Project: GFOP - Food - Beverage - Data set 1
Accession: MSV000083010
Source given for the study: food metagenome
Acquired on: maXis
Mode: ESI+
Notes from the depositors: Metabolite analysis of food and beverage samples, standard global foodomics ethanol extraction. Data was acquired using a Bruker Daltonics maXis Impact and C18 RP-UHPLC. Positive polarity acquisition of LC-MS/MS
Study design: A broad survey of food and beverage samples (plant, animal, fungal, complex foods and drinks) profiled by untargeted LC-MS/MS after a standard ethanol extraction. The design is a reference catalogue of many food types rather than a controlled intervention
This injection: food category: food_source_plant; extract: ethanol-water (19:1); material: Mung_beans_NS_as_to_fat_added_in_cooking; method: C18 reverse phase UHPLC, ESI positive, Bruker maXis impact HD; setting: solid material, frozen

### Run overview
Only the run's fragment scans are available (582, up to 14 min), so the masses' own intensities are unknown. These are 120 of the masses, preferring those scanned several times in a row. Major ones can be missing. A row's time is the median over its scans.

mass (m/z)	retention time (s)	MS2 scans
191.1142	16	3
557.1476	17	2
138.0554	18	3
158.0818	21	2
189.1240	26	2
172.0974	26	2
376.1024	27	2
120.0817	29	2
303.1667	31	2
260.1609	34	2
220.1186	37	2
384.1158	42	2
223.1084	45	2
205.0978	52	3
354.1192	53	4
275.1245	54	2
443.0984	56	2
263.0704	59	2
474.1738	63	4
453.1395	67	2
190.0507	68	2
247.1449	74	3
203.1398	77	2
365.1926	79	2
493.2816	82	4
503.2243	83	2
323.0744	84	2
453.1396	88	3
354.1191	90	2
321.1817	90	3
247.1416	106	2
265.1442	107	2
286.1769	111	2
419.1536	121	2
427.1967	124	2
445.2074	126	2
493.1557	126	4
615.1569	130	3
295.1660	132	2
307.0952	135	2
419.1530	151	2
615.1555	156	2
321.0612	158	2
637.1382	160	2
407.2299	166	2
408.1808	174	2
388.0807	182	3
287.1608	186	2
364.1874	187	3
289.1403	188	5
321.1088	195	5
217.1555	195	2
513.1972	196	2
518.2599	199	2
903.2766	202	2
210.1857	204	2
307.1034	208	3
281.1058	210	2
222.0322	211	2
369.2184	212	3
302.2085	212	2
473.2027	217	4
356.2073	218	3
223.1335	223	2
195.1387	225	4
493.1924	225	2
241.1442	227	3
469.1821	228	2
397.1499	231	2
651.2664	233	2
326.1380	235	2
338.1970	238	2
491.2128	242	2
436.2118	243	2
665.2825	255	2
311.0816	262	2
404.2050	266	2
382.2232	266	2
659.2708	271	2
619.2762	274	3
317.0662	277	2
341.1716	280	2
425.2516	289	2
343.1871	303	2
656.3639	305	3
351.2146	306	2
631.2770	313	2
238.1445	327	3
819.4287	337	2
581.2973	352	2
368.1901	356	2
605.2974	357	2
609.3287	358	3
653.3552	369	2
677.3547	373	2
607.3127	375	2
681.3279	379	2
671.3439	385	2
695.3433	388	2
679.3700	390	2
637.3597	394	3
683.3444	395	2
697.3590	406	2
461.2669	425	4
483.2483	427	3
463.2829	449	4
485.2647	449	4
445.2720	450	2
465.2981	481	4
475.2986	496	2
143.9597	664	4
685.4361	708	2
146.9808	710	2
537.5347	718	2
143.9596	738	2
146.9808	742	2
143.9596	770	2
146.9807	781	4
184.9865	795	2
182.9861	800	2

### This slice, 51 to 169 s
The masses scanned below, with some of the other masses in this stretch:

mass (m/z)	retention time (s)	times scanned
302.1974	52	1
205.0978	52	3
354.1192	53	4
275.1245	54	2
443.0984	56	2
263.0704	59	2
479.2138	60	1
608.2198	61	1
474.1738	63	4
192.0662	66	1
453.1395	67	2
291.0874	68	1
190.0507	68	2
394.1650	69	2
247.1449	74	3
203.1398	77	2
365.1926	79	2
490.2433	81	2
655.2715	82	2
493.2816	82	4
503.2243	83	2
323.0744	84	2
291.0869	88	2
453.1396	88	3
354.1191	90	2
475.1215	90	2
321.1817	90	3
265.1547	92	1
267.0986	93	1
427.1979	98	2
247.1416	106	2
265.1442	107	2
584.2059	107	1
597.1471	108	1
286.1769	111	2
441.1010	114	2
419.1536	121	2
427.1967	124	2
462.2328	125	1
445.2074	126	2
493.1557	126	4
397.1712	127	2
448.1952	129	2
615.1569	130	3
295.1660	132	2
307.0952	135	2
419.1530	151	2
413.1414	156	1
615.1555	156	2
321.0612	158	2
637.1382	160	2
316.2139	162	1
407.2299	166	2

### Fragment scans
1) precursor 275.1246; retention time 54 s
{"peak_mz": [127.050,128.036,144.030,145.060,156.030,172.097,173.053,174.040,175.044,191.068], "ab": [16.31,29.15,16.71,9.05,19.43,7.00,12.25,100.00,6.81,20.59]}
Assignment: Ion C11H19N2O6+, likely [M+H]+ of C11H18N2O6; structure open.
Fragment ions: 174.040 C6H8NO5+ (loss of C5H11NO) | 172.097 C8H14NO3+ (loss of C3H5NO3) | 156.030 C6H6NO4+ (loss of C5H13NO2) | 144.030 C5H6NO4+ (loss of C6H13NO2) | 128.036 C5H6NO3+ (loss of C6H13NO3) | 127.050 C5H7N2O2+ (loss of C6H12O4)

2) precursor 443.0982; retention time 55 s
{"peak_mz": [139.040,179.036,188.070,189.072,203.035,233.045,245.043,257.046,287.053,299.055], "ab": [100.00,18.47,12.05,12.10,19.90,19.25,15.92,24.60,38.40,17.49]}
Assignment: Ion C22H19O10+, likely [M+H]+ of C22H18O10; structure open. Likely class: Flavonoids.
Fragment ions: 299.055 C16H11O6+ (loss of C6H8O4) | 257.046 C14H9O5+ (loss of C8H10O5) | 233.045 C12H9O5+ | 203.035 C11H7O4+ | 189.072 C15H9+ | 139.040 C7H7O3+
Chance of each structure for C22H18O10 [M+H]+: 0.04 O=C(c1cc(O)c(O)c(O)c1)C1(c2cc(O)cc(O)c2)Oc2cc(O)cc(O)c2CC1O | 0.03 O=C(O)c1ccc(O)c(O)c1C1Cc2c(O)cc(O)cc2OC1c1cc(O)c(O)c(O)c1 | 0.03 O=C1C=C2OC(C(=O)c3cc(O)c(O)c(O)c3)(c3cc(O)c(O)c(O)c3)CCC2=C(O)C1 | 0.90 not listed

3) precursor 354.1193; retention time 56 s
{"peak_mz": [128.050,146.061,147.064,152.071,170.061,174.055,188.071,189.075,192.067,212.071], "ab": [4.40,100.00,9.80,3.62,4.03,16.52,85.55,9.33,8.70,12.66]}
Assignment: Ion C16H20NO8+, likely [M+H]+ of C16H19NO8; structure open.
Fragment ions: 212.071 C13H10NO2+ | 192.067 C10H10NO3+ (loss of C6H10O5) | 188.071 C11H10NO2+ (loss of C5H10O6) | 174.055 C10H8NO2+ (loss of C6H12O6) | 170.061 C11H8NO+ (loss of C5H12O7) | 146.061 C9H8NO+ | 128.050 C9H6N+
Chance of each structure for C16H19NO8 [M+H]+: 0.08 O=C(O)CC1C(=O)N(C2OC(CO)C(O)C(O)C2O)c2ccccc21 | 0.04 O=C1Nc2ccccc2C1CC(=O)C1(O)C(O)OC(CO)C(O)C1O | 0.03 O=C(O)Cc1[nH]c2ccccc2c1OC1C(O)OC(CO)C(O)C1O | 0.85 not listed

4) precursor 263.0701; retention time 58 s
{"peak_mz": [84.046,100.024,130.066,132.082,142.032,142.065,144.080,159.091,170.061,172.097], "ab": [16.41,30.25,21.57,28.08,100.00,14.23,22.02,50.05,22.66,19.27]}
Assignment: Tentative composition C9H15N2O5S+. Another ion of the same compound would help confirm this.
Fragment ions: 172.097 C8H14NO3+ (loss of CHNO2S) | 142.032 C6H8NOS+ (loss of C3H7NO4) | 132.082 C9H10N+ | 130.066 C9H8N+ | 84.046 C4H6NO+ (loss of C5H9NO4S)

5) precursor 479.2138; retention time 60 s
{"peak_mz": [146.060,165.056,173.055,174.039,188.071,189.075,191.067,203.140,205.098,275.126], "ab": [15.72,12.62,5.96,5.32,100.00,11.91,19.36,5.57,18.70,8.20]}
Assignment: Tentative composition C20H32N4NaO8+. Another ion of the same compound would help confirm this.
Fragment ions: 205.098 C11H13N2O2+ | 203.140 C9H19N2O3+ | 191.067 C6H11N2O5+ | 188.071 C11H10NO2+ | 173.055 C4H10N2NaO4+ | 165.056 C9H9O3+ | 146.060 C9H8NO+

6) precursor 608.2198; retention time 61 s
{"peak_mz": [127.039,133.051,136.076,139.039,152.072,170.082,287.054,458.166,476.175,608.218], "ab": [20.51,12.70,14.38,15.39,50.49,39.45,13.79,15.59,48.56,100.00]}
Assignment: Ion C25H38NO16+, likely [M+H]+ of C25H37NO16; structure open.
Fragment ions: 608.218 precursor | 458.166 C20H28NO11+ (loss of C5H10O5) | 170.082 C8H12NO3+ | 152.072 C8H10NO2+ | 139.039 C7H7O3+ | 136.076 C8H10NO+ | 133.051 C5H9O4+ | 127.039 C6H7O3+

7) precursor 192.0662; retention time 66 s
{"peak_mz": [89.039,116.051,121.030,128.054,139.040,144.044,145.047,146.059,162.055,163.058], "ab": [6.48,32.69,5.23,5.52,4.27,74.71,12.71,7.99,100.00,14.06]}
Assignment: Ion C10H10NO3+, likely [M+H]+ of C10H9NO3; structure open.
Fragment ions: 162.055 C9H8NO2+ (loss of CH2O) | 144.044 C9H6NO+ (loss of CH4O2) | 139.040 C7H7O3+ (loss of C3H3N) | 116.051 C8H6N+ (loss of C2H4O3) | 89.039 C7H5+ (loss of C3H5NO3)

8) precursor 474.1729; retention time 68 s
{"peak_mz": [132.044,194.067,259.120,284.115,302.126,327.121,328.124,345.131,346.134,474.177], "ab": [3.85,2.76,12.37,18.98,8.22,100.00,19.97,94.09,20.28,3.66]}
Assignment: Likely Folinic acid, Nc1nc(=O)c2c([nH]1)NCC(CNc1ccc(C(=O)NC(CCC(=O)O)C(=O)O)cc1)N2C=O (C20H23N7O7, [M+H]+).
Fragment ions: 474.177 precursor | 345.131 C15H17N6O4+ (loss of C5H7NO3)
Chance of each structure for C20H23N7O7 [M+H]+: 0.75 Folinic acid, Nc1nc(=O)c2c([nH]1)NCC(CNc1ccc(C(=O)NC(CCC(=O)O)C(=O)O)cc1)N2C=O | 0.05 CN1C(=O)c2nc(N)nc(=O)n2CC1CNc1ccc(C(=O)NC(CCC(=O)O)C(=O)O)cc1 | 0.03 10-Formyltetrahydrofolate, Nc1nc2c(c(=O)[nH]1)NC(CN(C=O)c1ccc(C(=O)NC(CCC(=O)O)C(=O)O)cc1)CN2 | 0.17 not listed

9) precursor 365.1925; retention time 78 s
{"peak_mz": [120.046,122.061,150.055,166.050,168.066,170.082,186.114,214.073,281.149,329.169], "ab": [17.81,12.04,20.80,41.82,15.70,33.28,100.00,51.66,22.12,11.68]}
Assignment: Fragments with one fitting formula: 122.061 C7H8NO+.

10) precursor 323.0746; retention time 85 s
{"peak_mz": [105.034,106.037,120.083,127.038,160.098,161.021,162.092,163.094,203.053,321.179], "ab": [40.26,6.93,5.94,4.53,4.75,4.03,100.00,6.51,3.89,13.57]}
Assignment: Tentative composition C13H16NaO8+. Another ion of the same compound would help confirm this. Much of the strong signal is not assigned to this ion.

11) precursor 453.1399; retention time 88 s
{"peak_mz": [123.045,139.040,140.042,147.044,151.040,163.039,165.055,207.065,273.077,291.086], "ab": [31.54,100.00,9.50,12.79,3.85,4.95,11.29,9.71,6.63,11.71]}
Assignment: Tentatively Catechin 7-O-glucopyranoside, OCC1OC(Oc2cc(O)c3c(c2)OC(c2ccc(O)c(O)c2)C(O)C3)C(O)C(O)C1O or a related isomer (C21H24O11, [M+H]+).
Fragment ions: 291.086 C15H15O6+ (loss of C6H10O5) | 273.077 C15H13O5+ (loss of C6H12O6) | 207.065 C11H11O4+ | 165.055 C9H9O3+ | 163.039 C9H7O3+ | 147.044 C9H7O2+ | 139.040 C7H7O3+ | 123.045 C7H7O2+
Chance of each structure for C21H24O11 [M+H]+: 0.48 Catechin 7-O-glucopyranoside, OCC1OC(Oc2cc(O)c3c(c2)OC(c2ccc(O)c(O)c2)C(O)C3)C(O)C(O)C1O | 0.17 Catechin-5-O-glucoside, OCC1OC(Oc2cc(O)cc3c2CC(O)C(c2ccc(O)c(O)c2)O3)C(O)C(O)C1O | 0.07 Catechin 4'-O-glucopyranoside, OCC1OC(Oc2ccc(C3Oc4cc(O)cc(O)c4CC3O)cc2O)C(O)C(O)C1O | 0.05 Catechin 3'-glucoside, OCC1OC(Oc2cc(C3Oc4cc(O)cc(O)c4CC3O)ccc2O)C(O)C(O)C1O | 0.23 not listed

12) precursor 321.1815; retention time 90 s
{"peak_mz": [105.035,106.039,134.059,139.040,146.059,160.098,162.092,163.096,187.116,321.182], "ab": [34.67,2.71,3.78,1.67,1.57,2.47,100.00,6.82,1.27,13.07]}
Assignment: Formula candidates: C17H25N2O4+, score 0.74. Under C17H25N2O4+: peaks explained: 162.092 C10H12NO+, 105.035 C7H5O+.

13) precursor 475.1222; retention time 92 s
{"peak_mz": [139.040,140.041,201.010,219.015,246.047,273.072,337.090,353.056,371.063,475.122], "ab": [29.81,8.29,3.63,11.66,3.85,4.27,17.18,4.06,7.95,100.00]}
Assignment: Comes out with scan 11, and together they fit one molecule, C21H24O11, as [M+H]+ there and [M+Na]+ here. That would make the ion C21H24NaO11+.
Fragment ions: 475.122 precursor | 371.063 C15H15O11+ (loss of C6H9Na) | 337.090 C14H18NaO8+ (loss of C7H6O3) | 219.015 C7H7O8+ | 139.040 C7H7O3+
Chance of each structure for C21H24O11 [M+Na]+: 0.07 CC1OC(OC2Cc3c(O)cc(O)cc3OC2c2cc(O)c(O)c(O)c2)C(O)C(O)C1O | 0.07 Catechin 3'-glucoside, OCC1OC(Oc2cc(C3Oc4cc(O)cc(O)c4CC3O)ccc2O)C(O)C(O)C1O | 0.04 Catechin 3-O-glucose, OCC1OC(OC2Cc3c(O)cc(O)cc3OC2c2ccc(O)c(O)c2)C(O)C(O)C1O | 0.03 OCC1OC(C2(c3ccc(O)c(O)c3)Oc3cc(O)cc(O)c3CC2O)C(O)C(O)C1O | 0.79 not listed

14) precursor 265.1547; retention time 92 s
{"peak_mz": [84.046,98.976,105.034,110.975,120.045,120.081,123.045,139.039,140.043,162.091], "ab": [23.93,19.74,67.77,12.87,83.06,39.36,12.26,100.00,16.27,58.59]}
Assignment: Tentative composition C14H21N2O3+.
Fragment ions: 139.039 C7H7O3+ (loss of C7H14N2) | 123.045 C7H7O2+ (loss of C7H14N2O) | 120.081 C8H10N+ (loss of C6H11NO3) | 120.045 C7H6NO+ (loss of C7H15NO2) | 105.034 C7H5O+ (loss of C7H16N2O2)

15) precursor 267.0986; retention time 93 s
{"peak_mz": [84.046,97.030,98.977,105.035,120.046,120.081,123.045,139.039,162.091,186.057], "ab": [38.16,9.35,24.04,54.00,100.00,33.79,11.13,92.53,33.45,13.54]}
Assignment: Tentative composition C12H15N2O5+. Likely class: Carboxylic acids and derivatives.
Fragment ions: 162.091 C10H12NO+ (loss of C2H3NO4) | 139.039 C7H7O3+ (loss of C5H8N2O2) | 123.045 C7H7O2+ (loss of C5H8N2O3) | 120.081 C8H10N+ (loss of C4H5NO5) | 105.035 C7H5O+ (loss of C5H10N2O4)

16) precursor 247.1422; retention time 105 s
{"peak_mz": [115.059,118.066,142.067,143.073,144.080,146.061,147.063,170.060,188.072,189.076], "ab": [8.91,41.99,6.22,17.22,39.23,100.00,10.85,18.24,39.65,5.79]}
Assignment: No annotation.

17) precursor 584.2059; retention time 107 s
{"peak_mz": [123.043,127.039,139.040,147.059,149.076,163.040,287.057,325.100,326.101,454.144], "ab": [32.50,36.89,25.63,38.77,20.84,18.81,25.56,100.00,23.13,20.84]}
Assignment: Fragments with one fitting formula: 139.040 C7H7O3+. Formula candidates: C27H35N3NaO8S+, score 0.10.

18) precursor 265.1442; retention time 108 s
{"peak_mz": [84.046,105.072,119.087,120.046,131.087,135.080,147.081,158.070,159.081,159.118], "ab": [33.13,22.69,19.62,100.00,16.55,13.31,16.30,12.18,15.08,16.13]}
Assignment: Ion C15H21O4+, likely [M+H]+ of C15H20O4; structure open. Much of the strong signal is not assigned to this ion.

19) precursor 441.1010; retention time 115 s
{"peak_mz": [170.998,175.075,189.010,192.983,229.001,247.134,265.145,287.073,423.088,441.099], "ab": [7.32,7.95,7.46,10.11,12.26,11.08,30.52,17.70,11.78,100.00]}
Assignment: Ion formula C15H25N2O9S2+; adduct and structure open. A better scan would help confirm this.
Fragment ions: 441.099 precursor | 229.001 C5H9O8S+ | 189.010 C6H7NO4S+• | 175.075 C11H11O2+ | 170.998 C6H5NO3S+•

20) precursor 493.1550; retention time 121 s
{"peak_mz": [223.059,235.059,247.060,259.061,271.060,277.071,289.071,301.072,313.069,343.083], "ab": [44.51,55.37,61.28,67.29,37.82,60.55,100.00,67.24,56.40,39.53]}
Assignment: Ion C20H29O14+, likely [M+H]+ of C20H28O14; structure open.

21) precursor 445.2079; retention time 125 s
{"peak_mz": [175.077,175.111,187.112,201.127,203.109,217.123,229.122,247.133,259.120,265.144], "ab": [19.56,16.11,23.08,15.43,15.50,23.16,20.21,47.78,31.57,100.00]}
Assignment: Tentatively dihydrophaseic acid 4-O-glucoside, CC(C=CC1(O)C2(C)COC1(C)CC(OC1OC(CO)C(O)C(O)C1O)C2)=CC(=O)O or a related isomer (C21H32O10, [M+H]+).
Fragment ions: 265.144 C15H21O4+ (loss of C6H12O6) | 247.133 C15H19O3+ (loss of C6H14O7) | 229.122 C15H17O2+ | 217.123 C14H17O2+ | 187.112 C13H15O+ | 175.077 C11H11O2+
Chance of each structure for C21H32O10 [M+H]+: 0.24 dihydrophaseic acid 4-O-glucoside, CC(C=CC1(O)C2(C)COC1(C)CC(OC1OC(CO)C(O)C(O)C1O)C2)=CC(=O)O | 0.76 not listed

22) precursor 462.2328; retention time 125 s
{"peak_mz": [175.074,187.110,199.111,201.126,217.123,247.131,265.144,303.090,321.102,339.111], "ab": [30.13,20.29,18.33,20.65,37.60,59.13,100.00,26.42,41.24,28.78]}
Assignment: Appears at about the same time as scan 21, and together they fit one molecule, C21H32O10, as [M+H]+ there and [M+NH4]+ here. So this ion is probably C21H36NO10+.

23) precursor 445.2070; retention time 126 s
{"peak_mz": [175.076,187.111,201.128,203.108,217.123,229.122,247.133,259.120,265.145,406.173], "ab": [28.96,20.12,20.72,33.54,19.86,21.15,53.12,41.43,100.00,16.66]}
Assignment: Likely dihydrophaseic acid 4-O-glucoside, CC(C=CC1(O)C2(C)COC1(C)CC(OC1OC(CO)C(O)C(O)C1O)C2)=CC(=O)O or a close isomer (C21H32O10, [M+H]+).
Fragment ions: 265.145 C15H21O4+ (loss of C6H12O6) | 247.133 C15H19O3+ (loss of C6H14O7) | 217.123 C14H17O2+ | 203.108 C13H15O2+ | 201.128 C14H17O+ | 175.076 C11H11O2+

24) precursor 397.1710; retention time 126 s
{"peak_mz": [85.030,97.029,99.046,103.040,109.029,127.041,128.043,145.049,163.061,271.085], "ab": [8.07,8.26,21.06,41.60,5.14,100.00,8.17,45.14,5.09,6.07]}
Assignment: Ion formula C16H29O11+; adduct and structure open. Another ion of the same compound would help confirm this. Much of the strong signal is not assigned to this ion.

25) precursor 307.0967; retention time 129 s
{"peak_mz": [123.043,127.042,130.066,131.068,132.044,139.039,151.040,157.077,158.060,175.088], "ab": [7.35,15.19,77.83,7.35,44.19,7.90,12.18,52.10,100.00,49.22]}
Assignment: Fragments with one fitting formula: 130.066 C9H8N+. Formula candidates: C11H19N2O6S+, score 0.23.

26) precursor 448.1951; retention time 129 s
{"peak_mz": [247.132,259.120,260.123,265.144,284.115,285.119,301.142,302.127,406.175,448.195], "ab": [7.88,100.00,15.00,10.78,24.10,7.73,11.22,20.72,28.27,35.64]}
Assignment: [M+H]+ of C19H25N7O6; best candidate, uncertain: NC1=NC2NCC(CNc3ccc(C(=O)NC(CCC(=O)O)C(=O)O)cc3)NC2C(=O)N1. Likely class: Carboxylic acids and derivatives.
Fragment ions: 448.195 precursor | 406.175 C18H24N5O6+ (loss of CH2N2) | 302.127 C14H16N5O3+ (loss of C5H10N2O3) | 247.132 C11H15N6O+
Chance of each structure for C19H25N7O6 [M+H]+: 0.57 NC1=NC2NCC(CNc3ccc(C(=O)NC(CCC(=O)O)C(=O)O)cc3)NC2C(=O)N1 | 0.43 not listed

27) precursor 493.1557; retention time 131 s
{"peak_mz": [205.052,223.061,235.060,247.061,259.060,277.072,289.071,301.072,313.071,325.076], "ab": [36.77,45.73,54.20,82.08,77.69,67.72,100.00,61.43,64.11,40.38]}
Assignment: Ion C20H29O14+, likely [M+H]+ of C20H28O14; structure open.

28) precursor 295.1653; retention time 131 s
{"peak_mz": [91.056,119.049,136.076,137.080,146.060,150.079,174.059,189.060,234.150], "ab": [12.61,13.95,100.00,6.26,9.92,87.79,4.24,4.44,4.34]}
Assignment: Ion C15H23N2O4+, likely [M+H]+ of C15H22N2O4; structure open.
Fragment ions: 234.150 C14H20NO2+ (loss of CH3NO2) | 150.079 C8H10N2O+• | 146.060 C9H8NO+ (loss of C6H15NO3) | 136.076 C8H10NO+ (loss of C7H13NO3) | 119.049 C8H7O+ (loss of C7H16N2O3)
Chance of each structure for C15H22N2O4 [M+H]+: 0.23 H-Tyr-Ile-OH, CCC(C)C(NC(=O)C(N)Cc1ccc(O)cc1)C(=O)O | 0.12 H-Tyr-Leu-OH, CC(C)CC(NC(=O)C(N)Cc1ccc(O)cc1)C(=O)O | 0.65 not listed

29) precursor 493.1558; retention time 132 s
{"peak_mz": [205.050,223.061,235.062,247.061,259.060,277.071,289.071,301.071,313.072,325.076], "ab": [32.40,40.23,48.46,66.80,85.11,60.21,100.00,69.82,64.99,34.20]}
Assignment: Ion C20H29O14+, likely [M+H]+ of C20H28O14; structure open.

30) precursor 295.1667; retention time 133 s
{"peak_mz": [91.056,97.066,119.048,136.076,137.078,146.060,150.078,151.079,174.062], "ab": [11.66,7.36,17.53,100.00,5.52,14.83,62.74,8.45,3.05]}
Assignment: Ion C15H23N2O4+, likely [M+H]+ of C15H22N2O4; structure open. Likely class: Carboxylic acids and derivatives.
Fragment ions: 150.078 C8H10N2O+• | 146.060 C9H8NO+ (loss of C6H15NO3) | 136.076 C8H10NO+ (loss of C7H13NO3)
Chance of each structure for C15H22N2O4 [M+H]+: 0.23 H-Tyr-Ile-OH, CCC(C)C(NC(=O)C(N)Cc1ccc(O)cc1)C(=O)O | 0.12 H-Tyr-Leu-OH, CC(C)CC(NC(=O)C(N)Cc1ccc(O)cc1)C(=O)O | 0.65 not listed

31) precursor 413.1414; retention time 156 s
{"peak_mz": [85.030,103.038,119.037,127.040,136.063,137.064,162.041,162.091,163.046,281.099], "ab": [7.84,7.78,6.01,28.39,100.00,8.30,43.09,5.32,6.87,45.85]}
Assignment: [M+H]+ of C15H20N6O8; best candidate, uncertain: N6-Threonylcarbamoyladenosine, CC(O)C(NC(=O)Nc1ncnc2c1ncn2C1OC(CO)C(O)C1O)C(=O)O.
Fragment ions: 136.063 C5H6N5+ | 127.040 C6H7O3+ | 85.030 C4H5O2+
Chance of each structure for C15H20N6O8 [M+H]+: 0.65 N6-Threonylcarbamoyladenosine, CC(O)C(NC(=O)Nc1ncnc2c1ncn2C1OC(CO)C(O)C1O)C(=O)O | 0.04 CC(O)C(NC(=O)Nc1ncnc2nc[nH]c12)C(=O)OC1OC(CO)C(O)C1O | 0.31 not listed

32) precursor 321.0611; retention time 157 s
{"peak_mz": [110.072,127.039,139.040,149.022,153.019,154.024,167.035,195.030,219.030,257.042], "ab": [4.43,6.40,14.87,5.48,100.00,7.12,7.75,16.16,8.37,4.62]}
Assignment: Tentatively Dihydromyricetin, O=C1c2c(O)cc(O)cc2OC(c2cc(O)c(O)c(O)c2)C1O or a related isomer (C15H12O8, [M+H]+).
Fragment ions: 219.030 C11H7O5+ (loss of C4H6O3) | 195.030 C9H7O5+ (loss of C6H6O3) | 167.035 C8H7O4+ (loss of C7H6O4) | 153.019 C7H5O4+ (loss of C8H8O4) | 139.040 C7H7O3+ (loss of C8H6O5) | 127.039 C6H7O3+ (loss of C9H6O5)

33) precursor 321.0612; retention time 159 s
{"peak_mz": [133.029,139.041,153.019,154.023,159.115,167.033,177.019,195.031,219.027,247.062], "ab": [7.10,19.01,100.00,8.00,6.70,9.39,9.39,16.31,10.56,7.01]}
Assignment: Unknown.

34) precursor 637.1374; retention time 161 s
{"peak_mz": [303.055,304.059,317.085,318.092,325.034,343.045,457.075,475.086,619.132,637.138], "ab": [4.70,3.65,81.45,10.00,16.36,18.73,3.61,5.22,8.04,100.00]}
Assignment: Ion C26H30NaO17+, likely [M+Na]+ of C26H30O17; structure open.
Fragment ions: 637.138 precursor | 619.132 C26H28NaO16+ (loss of H2O) | 475.086 C20H20NaO12+ (loss of C6H10O5) | 457.075 C20H18NaO11+ (loss of C6H12O6) | 317.085 C11H18NaO9+ | 303.055 C8H15O12+

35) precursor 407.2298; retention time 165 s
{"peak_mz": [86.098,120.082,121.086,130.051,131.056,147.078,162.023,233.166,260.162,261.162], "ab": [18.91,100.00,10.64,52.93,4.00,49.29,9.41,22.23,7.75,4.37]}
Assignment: Tentatively Phe-Leu-Gln, CC(C)CC(NC(=O)C(N)Cc1ccccc1)C(=O)NC(CCC(N)=O)C(=O)O or a related isomer (C20H30N4O5, [M+H]+).
Fragment ions: 261.162 C15H21N2O2+ (loss of C5H10N2O3) | 260.162 C11H22N3O4+ (loss of C9H9NO) | 233.166 C14H21N2O+ (loss of C6H10N2O4) | 147.078 C5H11N2O3+ | 130.051 C5H8NO3+ | 120.082 C8H10N+ | 86.098 C5H12N+
Chance of each structure for C20H30N4O5 [M+H]+: 0.41 Phe-Leu-Gln, CC(C)CC(NC(=O)C(N)Cc1ccccc1)C(=O)NC(CCC(N)=O)C(=O)O | 0.08 Phe-Ile-Gln, CCC(C)C(NC(=O)C(N)Cc1ccccc1)C(=O)NC(CCC(N)=O)C(=O)O | 0.51 not listed

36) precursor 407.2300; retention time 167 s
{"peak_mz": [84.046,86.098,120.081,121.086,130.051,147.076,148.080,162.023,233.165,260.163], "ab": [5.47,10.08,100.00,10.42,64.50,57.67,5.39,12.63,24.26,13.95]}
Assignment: Tentatively Phe-Leu-Gln, CC(C)CC(NC(=O)C(N)Cc1ccccc1)C(=O)NC(CCC(N)=O)C(=O)O or a related isomer (C20H30N4O5, [M+H]+).
Fragment ions: 233.165 C14H21N2O+ (loss of C6H10N2O4) | 147.076 C5H11N2O3+ | 130.051 C5H8NO3+ | 120.081 C8H10N+
Chance of each structure for C20H30N4O5 [M+H]+: 0.41 Phe-Leu-Gln, CC(C)CC(NC(=O)C(N)Cc1ccccc1)C(=O)NC(CCC(N)=O)C(=O)O | 0.08 Phe-Ile-Gln, CCC(C)C(NC(=O)C(N)Cc1ccccc1)C(=O)NC(CCC(N)=O)C(=O)O | 0.51 not listed

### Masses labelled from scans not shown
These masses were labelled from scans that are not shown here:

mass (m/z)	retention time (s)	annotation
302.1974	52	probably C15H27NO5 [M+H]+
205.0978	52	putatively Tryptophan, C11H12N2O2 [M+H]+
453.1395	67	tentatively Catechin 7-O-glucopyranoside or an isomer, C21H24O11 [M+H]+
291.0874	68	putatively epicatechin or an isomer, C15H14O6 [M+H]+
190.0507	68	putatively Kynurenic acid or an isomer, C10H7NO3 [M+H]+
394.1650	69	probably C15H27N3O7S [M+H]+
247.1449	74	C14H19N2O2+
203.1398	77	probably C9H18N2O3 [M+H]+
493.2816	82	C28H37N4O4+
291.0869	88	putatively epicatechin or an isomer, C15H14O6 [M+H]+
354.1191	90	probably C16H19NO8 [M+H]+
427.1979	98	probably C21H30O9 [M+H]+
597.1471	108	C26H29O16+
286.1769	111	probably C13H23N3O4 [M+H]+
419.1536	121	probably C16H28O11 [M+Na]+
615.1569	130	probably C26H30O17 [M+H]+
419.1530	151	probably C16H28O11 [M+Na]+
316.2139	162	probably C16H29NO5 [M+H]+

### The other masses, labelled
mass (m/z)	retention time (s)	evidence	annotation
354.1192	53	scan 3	probably C16H19NO8 [M+H]+
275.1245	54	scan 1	probably C11H18N2O6 [M+H]+
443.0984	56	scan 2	probably C22H18O10 [M+H]+
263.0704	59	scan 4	tentatively C9H15N2O5S+
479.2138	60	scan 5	tentatively C20H32N4NaO8+
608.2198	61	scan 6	probably C25H37NO16 [M+H]+
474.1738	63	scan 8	likely Folinic acid, C20H23N7O7 [M+H]+
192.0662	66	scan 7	probably C10H9NO3 [M+H]+
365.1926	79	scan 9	unknown
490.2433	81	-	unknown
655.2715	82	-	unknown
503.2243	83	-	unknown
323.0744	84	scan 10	tentatively C13H16NaO8+ (the spectrum may be mixed)
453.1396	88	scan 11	tentatively Catechin 7-O-glucopyranoside or an isomer, C21H24O11 [M+H]+
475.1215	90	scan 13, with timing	probably [M+Na]+ of the molecule that gives 453.1396 (tentatively Catechin 7-O-glucopyranoside or an isomer)
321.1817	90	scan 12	unknown
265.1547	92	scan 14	tentatively C14H21N2O3+
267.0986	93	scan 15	tentatively C12H15N2O5+
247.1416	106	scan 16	unknown
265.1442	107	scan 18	probably C15H20O4 [M+H]+ (the spectrum may be mixed)
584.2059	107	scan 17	unknown
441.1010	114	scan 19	probably C15H25N2O9S2+
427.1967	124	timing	probably [M+H-H2O]+ of the molecule that gives 445.2074 (likely dihydrophaseic acid 4-O-glucoside or an isomer)
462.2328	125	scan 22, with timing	probably [M+NH4]+ of the molecule that gives 445.2074 (likely dihydrophaseic acid 4-O-glucoside or an isomer)
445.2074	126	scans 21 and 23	likely dihydrophaseic acid 4-O-glucoside or an isomer, C21H32O10 [M+H]+
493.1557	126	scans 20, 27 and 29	probably C20H28O14 [M+H]+
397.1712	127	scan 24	probably C16H29O11+ (the spectrum may be mixed)
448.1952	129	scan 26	tentatively NC1=NC2NCC(CNc3ccc(C(=O)NC(CCC(=O)O)C(=O)O)cc3)NC2C(=O)N1, C19H25N7O6 [M+H]+
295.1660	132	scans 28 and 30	probably C15H22N2O4 [M+H]+
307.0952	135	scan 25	unknown
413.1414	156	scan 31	tentatively N6-Threonylcarbamoyladenosine, C15H20N6O8 [M+H]+
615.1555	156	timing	probably [M+H]+ of the molecule that gives 637.1382 (C26H30O17)
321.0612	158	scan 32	tentatively Dihydromyricetin or an isomer, C15H12O8 [M+H]+
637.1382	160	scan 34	probably C26H30O17 [M+Na]+
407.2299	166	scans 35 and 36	tentatively Phe-Leu-Gln or an isomer, C20H30N4O5 [M+H]+

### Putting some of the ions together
- At 88 s, 2 masses probably come from one molecule, tentatively Catechin 7-O-glucopyranoside or an isomer (C21H24O11): 453.1396 [M+H]+ and 475.1215 [M+Na]+.
- At 126 s, 3 masses probably come from one molecule, likely dihydrophaseic acid 4-O-glucoside or an isomer (C21H32O10): 445.2074 [M+H]+, 462.2328 [M+NH4]+ and 427.1967 [M+H-H2O]+.
- At 160 s, 2 masses probably come from one molecule, C26H30O17: 637.1382 [M+Na]+ and 615.1555 [M+H]+.